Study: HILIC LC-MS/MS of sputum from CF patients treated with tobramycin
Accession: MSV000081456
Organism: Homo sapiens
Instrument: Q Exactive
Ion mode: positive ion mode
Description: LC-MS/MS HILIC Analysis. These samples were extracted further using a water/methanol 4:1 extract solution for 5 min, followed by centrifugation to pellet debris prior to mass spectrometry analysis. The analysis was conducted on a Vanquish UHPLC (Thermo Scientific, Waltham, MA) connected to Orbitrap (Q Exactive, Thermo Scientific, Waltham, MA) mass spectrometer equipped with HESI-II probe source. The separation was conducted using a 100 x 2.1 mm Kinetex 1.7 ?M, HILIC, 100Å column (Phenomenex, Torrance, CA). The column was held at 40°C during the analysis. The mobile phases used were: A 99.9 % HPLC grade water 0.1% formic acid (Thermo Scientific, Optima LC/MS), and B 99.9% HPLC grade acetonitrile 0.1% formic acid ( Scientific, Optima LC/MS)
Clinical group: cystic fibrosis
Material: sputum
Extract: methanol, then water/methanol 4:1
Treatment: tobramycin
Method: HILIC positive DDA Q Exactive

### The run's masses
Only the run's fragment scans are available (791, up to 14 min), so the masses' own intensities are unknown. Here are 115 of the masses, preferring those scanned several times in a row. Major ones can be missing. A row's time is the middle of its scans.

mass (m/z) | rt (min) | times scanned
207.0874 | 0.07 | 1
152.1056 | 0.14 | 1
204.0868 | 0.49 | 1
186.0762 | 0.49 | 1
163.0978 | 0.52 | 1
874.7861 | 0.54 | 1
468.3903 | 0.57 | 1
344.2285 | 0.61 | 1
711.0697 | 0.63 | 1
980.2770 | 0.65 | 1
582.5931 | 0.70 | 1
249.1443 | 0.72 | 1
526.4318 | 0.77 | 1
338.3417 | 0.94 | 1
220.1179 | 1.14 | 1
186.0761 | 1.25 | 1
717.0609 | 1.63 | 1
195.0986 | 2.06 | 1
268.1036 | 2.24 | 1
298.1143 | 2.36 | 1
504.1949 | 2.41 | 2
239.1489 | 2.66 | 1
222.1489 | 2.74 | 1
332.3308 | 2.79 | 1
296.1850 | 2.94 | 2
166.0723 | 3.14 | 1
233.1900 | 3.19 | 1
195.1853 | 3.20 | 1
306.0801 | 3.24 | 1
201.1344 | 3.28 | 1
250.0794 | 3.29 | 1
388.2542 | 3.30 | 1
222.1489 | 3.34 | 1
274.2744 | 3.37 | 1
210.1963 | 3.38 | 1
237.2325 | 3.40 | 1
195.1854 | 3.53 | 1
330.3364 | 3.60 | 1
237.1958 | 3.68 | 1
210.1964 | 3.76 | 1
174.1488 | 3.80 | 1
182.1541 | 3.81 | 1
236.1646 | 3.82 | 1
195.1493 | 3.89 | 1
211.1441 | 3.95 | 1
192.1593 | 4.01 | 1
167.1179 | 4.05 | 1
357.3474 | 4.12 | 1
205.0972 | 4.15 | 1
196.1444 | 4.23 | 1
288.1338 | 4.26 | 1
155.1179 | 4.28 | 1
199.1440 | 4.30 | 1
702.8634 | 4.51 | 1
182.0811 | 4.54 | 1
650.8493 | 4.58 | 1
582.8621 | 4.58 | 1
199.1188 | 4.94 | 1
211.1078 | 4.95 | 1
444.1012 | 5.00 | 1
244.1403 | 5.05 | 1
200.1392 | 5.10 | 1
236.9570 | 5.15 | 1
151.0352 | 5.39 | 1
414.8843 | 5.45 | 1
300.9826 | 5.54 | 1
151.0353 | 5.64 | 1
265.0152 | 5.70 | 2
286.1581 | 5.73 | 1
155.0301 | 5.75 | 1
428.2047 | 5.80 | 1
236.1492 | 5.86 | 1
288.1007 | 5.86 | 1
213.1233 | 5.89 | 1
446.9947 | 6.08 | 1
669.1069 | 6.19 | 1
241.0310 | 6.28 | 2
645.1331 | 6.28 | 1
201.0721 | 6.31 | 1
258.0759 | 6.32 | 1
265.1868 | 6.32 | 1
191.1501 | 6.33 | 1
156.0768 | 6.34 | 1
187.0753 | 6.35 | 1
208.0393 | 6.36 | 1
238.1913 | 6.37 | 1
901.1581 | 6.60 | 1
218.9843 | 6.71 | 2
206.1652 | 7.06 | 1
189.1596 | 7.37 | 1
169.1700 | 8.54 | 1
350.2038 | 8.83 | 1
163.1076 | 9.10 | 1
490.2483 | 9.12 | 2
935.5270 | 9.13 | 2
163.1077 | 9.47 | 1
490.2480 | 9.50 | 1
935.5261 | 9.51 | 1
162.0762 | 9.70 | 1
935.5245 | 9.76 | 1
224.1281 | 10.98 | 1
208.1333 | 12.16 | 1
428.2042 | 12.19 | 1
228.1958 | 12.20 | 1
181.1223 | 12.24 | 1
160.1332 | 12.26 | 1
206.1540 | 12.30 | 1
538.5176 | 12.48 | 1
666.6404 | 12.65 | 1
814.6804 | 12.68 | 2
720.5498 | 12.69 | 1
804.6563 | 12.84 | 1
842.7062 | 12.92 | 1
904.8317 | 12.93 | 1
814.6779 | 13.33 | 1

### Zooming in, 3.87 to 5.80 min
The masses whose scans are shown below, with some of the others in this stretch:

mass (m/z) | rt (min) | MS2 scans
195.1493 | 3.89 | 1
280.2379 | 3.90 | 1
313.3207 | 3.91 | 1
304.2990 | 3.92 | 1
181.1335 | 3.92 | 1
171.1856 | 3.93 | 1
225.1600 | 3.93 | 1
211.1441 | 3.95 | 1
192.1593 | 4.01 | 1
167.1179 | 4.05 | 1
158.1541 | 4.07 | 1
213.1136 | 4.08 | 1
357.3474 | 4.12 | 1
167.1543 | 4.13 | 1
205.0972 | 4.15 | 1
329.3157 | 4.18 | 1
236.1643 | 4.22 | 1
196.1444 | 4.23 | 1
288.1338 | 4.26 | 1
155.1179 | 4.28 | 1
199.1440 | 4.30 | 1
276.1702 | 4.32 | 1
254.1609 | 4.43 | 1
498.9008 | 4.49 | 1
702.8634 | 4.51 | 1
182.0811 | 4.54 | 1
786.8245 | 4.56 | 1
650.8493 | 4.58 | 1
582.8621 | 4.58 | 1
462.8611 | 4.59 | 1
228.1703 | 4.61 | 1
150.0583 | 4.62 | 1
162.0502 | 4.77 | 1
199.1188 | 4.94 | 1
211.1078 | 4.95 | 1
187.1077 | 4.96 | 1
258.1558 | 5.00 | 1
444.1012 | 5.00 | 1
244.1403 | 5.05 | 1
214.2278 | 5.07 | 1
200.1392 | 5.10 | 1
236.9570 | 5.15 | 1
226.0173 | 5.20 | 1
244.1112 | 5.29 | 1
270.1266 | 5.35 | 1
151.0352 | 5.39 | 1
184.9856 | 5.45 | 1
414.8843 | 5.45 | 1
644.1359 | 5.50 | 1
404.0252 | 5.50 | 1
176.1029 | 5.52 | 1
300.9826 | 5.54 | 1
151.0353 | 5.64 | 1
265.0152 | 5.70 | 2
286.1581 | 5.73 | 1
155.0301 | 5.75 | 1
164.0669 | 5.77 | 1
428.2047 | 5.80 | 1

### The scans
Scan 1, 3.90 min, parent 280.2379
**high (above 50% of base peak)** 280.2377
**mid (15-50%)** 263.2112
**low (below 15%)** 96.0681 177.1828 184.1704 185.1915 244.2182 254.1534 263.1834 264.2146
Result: Likely formula C16H29N3O ([M+H]+, ion C16H30N3O+). A better scan would help confirm this. Confidence 0.77.
Peaks:
184.1704 C11H22NO+ loss of C5H8N2
263.2112 C16H27N2O+ loss of NH3
280.2377 precursor

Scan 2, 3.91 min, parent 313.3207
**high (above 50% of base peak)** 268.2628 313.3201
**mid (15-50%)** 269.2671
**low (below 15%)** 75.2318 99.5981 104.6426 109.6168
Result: [M+H]+ of C19H40N2O; a weak lead is N-[3-(dimethylamino)propyl]tetradecanamide, CCCCCCCCCCCCCC(=O)NCCCN(C)C or something close to it. Confidence 0.68.
Peaks:
268.2628 C17H34NO+ loss of C2H7N
313.3201 precursor

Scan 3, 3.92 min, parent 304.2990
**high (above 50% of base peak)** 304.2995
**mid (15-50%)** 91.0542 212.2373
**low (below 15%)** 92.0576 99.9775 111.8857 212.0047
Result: Benzododecinium, CCCCCCCCCCCC[N+](C)(C)Cc1ccccc1 or a close isomer (C21H38N, [M]+). Confidence 0.96. Class: Benzene and substituted derivatives.
Peaks:
91.0542 C7H7+
212.2373 C14H30N+ loss of C7H8
304.2995 precursor

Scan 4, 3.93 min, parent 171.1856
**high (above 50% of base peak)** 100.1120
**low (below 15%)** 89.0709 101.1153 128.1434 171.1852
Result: Likely formula C10H22N2 ([M+H]+, ion C10H23N2+). Confidence 0.88.
Peaks:
100.1120 C6H14N+ loss of C4H9N
171.1852 precursor

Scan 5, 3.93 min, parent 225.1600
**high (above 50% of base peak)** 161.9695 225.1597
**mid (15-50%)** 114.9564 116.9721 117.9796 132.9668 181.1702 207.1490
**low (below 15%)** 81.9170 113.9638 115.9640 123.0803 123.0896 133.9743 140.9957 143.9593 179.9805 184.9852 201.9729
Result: Precursor loses H2O to 207.1490, CO2 to 181.1702. Low-mass fragments fit 123.0803 C8H11O+.

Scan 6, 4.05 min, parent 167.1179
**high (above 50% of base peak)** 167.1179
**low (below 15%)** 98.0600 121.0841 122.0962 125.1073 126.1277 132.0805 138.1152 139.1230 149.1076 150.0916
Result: Likely formula C9H14N2O ([M+H]+, ion C9H15N2O+). Confidence 0.72.
Peaks:
98.0600 C5H8NO+ loss of C4H7N
122.0962 C8H12N+ loss of CH3NO
125.1073 C7H13N2+ loss of C2H2O
132.0805 C9H10N+ loss of H2O + NH3
139.1230 C8H15N2+ loss of CO
149.1076 C9H13N2+ loss of H2O
150.0916 C9H12NO+ loss of NH3
167.1179 precursor

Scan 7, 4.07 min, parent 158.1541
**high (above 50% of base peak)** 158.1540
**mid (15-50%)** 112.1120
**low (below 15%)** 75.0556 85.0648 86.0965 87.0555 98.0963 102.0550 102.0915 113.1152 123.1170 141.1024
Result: Likely formula C9H19NO ([M+H]+, ion C9H20NO+). Confidence 0.85.
Candidates for C9H19NO [M+H]+, with the chance of each:
0.18 2,2,6,6-Tetramethyl-4-piperidinol, CC1(C)CC(O)CC(C)(C)N1
0.82 not listed
Peaks:
85.0648 C5H9O+ loss of C4H11N
86.0965 C5H12N+ loss of C4H8O
98.0963 C6H12N+ loss of C3H8O
102.0915 C5H12NO+ loss of C4H8
112.1120 C7H14N+ loss of C2H6O
123.1170 C9H15+ loss of H2O + NH3
158.1540 precursor

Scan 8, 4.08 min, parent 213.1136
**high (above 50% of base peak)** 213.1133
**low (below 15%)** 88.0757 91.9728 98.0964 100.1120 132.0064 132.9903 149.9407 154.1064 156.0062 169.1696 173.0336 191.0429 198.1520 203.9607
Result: Likely inorganic or metal-containing ion. A better scan would help confirm this. Confidence 0.78.

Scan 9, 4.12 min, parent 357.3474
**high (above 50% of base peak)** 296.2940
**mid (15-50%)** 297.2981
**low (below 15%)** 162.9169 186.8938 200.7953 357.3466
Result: Likely formula C21H44N2O2 ([M+H]+, ion C21H45N2O2+). A better scan would help confirm this. Confidence 0.83.
Peaks:
296.2940 C19H38NO+ loss of C2H7NO
357.3466 precursor

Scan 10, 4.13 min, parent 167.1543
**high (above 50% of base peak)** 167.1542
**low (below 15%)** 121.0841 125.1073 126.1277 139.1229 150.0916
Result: Composition C10H19N2+; not identified further. Confidence 0.99.
Peaks:
125.1073 C7H13N2+ loss of C3H6
126.1277 C8H16N+ loss of C2H3N
139.1229 C8H15N2+ loss of C2H4
167.1542 precursor

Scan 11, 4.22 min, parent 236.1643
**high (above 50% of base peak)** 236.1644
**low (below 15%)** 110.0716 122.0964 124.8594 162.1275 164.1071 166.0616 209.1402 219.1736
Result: Composition C14H22NO2+; not identified further. Confidence 0.94.
Peaks:
122.0964 C8H12N+
162.1275 C11H16N+ loss of C3H6O2
164.1071 C10H14NO+ loss of C4H8O
209.1402 C12H19NO2+•
236.1644 precursor

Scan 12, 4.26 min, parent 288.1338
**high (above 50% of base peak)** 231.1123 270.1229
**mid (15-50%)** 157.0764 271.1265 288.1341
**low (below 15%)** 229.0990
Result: Precursor loses H2O to 270.1229. Low-mass fragments fit 157.0764 C10H9N2+.

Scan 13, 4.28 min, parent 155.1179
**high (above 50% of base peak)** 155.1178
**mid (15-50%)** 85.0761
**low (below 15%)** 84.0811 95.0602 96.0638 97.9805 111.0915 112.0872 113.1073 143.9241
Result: Likely formula C8H14N2O ([M+H]+, ion C8H15N2O+). Confidence 0.94.
Peaks:
84.0811 C5H10N+ loss of C3H5NO
85.0761 C4H9N2+ loss of C4H6O
95.0602 C5H7N2+ loss of C3H8O
111.0915 C6H11N2+ loss of C2H4O
113.1073 C6H13N2+ loss of C2H2O
155.1178 precursor

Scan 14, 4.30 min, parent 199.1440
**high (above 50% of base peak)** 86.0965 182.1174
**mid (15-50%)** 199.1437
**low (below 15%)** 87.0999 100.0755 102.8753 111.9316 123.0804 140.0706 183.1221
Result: Composition C10H19N2O2+; not identified further. Confidence 0.98.
Peaks:
86.0965 C5H12N+
100.0755 C5H10NO+ loss of C5H9NO
123.0804 C8H11O+ loss of C2H8N2O
140.0706 C7H10NO2+ loss of C3H9N
182.1174 C10H16NO2+ loss of NH3
199.1437 precursor

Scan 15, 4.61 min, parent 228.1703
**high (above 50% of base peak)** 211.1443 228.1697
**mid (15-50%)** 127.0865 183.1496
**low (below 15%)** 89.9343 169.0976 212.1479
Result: Likely formula C11H21N3O2 ([M+H]+, ion C11H22N3O2+). Confidence 0.88.
Candidates for C11H21N3O2 [M+H]+, with the chance of each:
0.18 3-(4-aminobutyl)-6-propan-2-ylpiperazine-2,5-dione, CC(C)C1NC(=O)C(CCCCN)NC1=O (in silico)
0.82 not listed
Peaks:
127.0865 C6H11N2O+
169.0976 C8H13N2O2+ loss of C3H9N
183.1496 C10H19N2O+ loss of CH3NO
211.1443 C11H19N2O2+ loss of NH3
228.1697 precursor

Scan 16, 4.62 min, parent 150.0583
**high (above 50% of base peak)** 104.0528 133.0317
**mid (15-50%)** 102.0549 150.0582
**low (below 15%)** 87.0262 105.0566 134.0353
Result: Composition C5H12NO2S+; not identified further. Confidence 1.00.
Peaks:
87.0262 C4H7S+ loss of CH5NO2
102.0549 C4H8NO2+ loss of CH4S
104.0528 C4H10NS+ loss of CH2O2
133.0317 C5H9O2S+ loss of NH3
150.0582 precursor

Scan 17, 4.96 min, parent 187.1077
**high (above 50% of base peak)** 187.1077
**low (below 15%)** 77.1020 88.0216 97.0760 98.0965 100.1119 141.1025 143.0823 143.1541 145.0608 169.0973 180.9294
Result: Composition C8H15N2O3+; not identified further. Confidence 0.98.
Peaks:
97.0760 C5H9N2+ loss of C3H6O3
98.0965 C6H12N+ loss of C2H3NO3
100.1119 C6H14N+ loss of C2HNO3
141.1025 C7H13N2O+ loss of CH2O2
143.0823 C6H11N2O2+ loss of C2H4O
145.0608 C5H9N2O3+ loss of C3H6
169.0973 C8H13N2O2+ loss of H2O
187.1077 precursor

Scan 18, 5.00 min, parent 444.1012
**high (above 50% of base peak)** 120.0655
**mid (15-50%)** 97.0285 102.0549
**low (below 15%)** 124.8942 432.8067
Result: Low-mass fragments fit 120.0655 C4H10NO3+, 102.0549 C4H8NO2+, 97.0285 C5H5O2+. Tentative formulas, best first: C24H18N3O4S+, score 0.36; C13H23N3O12P+, score 0.13.

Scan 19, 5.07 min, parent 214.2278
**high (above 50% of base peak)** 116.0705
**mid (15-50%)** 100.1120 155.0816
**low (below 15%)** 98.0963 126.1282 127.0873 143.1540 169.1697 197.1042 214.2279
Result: Composition C12H28N3+; not identified further. This ion alone may not settle the call. Some main peaks are unassigned, so the spectrum may be mixed.

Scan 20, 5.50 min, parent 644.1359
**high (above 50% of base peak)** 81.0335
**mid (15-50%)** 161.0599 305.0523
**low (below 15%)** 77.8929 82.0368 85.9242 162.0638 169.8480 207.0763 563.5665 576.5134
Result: Ion formula probably C20H32N5O15P2+. Confidence 0.61.
Candidates for C20H28N4O15P2 [M+NH4]+, with the chance of each:
0.17 Cc1cn(C2CC(O)C(COP(=O)(O)OC3CC(n4cc(C)c(=O)[nH]c4=O)OC3COP(=O)(O)O)O2)c(=O)[nH]c1=O
0.03 Cc1cn(C2CC(OP(=O)(O)O)C(COP(=O)(O)OC3CC(n4cc(C)c(=O)[nH]c4=O)OC3CO)O2)c(=O)[nH]c1=O
0.80 not listed
Peaks:
81.0335 C5H5O+

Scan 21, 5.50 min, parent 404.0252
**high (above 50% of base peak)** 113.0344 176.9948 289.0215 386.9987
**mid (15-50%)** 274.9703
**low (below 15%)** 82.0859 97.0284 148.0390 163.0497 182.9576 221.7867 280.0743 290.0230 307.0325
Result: Likely formula C9H12N2O11P2 ([M+NH4]+, ion C9H16N3O11P2+). Confidence 0.98.
Candidates for C9H12N2O11P2 [M+NH4]+, with the chance of each:
0.33 O=c1ccn(C2OC(COP(=O)(O)O)C3OP(=O)(O)OC32)c(=O)[nH]1
0.06 O=c1ccn(C2OC(COP(=O)(O)OP(=O)(O)O)=CC2O)c(=O)[nH]1
0.61 not listed
Peaks:
97.0284 C5H5O2+
113.0344 C4H5N2O2+
148.0390 C8H6NO2+
163.0497 C8H7N2O2+
176.9948 C5H6O5P+
274.9703 C7H4N2O8P+
307.0325 C9H12N2O8P+ loss of H4NO3P
386.9987 C9H13N2O11P2+ loss of NH3

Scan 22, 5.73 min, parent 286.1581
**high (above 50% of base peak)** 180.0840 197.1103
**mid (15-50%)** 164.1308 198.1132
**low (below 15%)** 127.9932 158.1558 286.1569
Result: Tentative formulas, best first: C13H24N3O2S+, score 0.35.

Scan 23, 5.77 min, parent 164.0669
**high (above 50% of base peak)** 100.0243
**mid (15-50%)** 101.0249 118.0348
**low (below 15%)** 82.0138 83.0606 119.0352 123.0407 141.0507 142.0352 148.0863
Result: Likely magnesium adduct ion: MgC6H10N3O+. Confidence 0.56.

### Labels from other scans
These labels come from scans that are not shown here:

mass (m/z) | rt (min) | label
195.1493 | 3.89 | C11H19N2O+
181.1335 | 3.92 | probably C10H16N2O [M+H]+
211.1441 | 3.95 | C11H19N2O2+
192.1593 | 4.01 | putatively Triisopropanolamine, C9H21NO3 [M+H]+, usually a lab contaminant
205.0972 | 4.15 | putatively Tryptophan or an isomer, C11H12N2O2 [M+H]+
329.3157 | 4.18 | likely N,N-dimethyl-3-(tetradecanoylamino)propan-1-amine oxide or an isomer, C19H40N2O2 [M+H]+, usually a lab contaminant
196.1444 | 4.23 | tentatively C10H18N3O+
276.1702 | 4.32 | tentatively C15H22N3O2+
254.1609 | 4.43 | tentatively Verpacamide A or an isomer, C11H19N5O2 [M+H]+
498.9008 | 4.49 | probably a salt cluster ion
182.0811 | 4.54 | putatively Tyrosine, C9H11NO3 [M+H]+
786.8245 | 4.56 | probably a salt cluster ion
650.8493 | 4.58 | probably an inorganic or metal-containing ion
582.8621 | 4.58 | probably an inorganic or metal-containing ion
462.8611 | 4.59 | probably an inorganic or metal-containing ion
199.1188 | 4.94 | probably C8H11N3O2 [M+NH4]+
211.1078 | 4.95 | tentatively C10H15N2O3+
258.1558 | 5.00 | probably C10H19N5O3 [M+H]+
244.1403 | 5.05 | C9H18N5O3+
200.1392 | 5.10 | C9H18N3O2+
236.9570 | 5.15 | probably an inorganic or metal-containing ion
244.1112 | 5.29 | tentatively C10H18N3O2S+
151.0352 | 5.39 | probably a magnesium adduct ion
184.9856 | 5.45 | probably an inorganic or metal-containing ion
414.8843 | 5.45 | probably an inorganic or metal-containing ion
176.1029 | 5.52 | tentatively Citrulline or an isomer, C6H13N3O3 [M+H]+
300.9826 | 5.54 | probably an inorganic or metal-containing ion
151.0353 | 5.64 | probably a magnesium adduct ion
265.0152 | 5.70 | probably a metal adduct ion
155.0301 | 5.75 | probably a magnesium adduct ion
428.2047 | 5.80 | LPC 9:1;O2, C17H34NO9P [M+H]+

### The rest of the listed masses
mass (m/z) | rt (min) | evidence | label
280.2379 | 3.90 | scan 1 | probably C16H29N3O [M+H]+
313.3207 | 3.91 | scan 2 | tentatively N-[3-(dimethylamino)propyl]tetradecanamide or an isomer, C19H40N2O [M+H]+, usually a lab contaminant
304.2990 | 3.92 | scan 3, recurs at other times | Benzododecinium or an isomer, C21H38N [M]+, usually a lab contaminant (perhaps background, or a peak's tail)
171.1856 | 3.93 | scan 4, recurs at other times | probably C10H22N2 [M+H]+ (perhaps background, or a peak's tail)
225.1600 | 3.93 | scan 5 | unlabelled
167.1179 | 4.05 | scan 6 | probably C9H14N2O [M+H]+
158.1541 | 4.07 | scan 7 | probably C9H19NO [M+H]+
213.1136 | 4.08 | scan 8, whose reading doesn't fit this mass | unlabelled
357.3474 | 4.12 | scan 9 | probably C21H44N2O2 [M+H]+
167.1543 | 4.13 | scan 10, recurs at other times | C10H19N2+ (perhaps background, or a peak's tail)
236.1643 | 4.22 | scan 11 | C14H22NO2+
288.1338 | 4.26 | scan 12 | unlabelled
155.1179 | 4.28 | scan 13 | probably C8H14N2O [M+H]+
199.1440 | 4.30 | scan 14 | C10H19N2O2+
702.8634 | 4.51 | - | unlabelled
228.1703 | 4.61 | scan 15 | probably C11H21N3O2 [M+H]+
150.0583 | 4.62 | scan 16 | C5H12NO2S+
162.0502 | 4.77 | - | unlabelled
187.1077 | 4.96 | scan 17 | C8H15N2O3+
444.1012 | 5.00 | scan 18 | unlabelled
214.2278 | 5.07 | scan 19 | probably C12H28N3+ (the spectrum may be mixed)
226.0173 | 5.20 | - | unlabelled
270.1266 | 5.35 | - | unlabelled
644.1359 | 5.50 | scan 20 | tentatively C20H32N5O15P2+
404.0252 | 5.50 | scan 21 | probably C9H12N2O11P2 [M+NH4]+
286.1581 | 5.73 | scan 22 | unlabelled
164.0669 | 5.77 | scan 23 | probably a magnesium adduct ion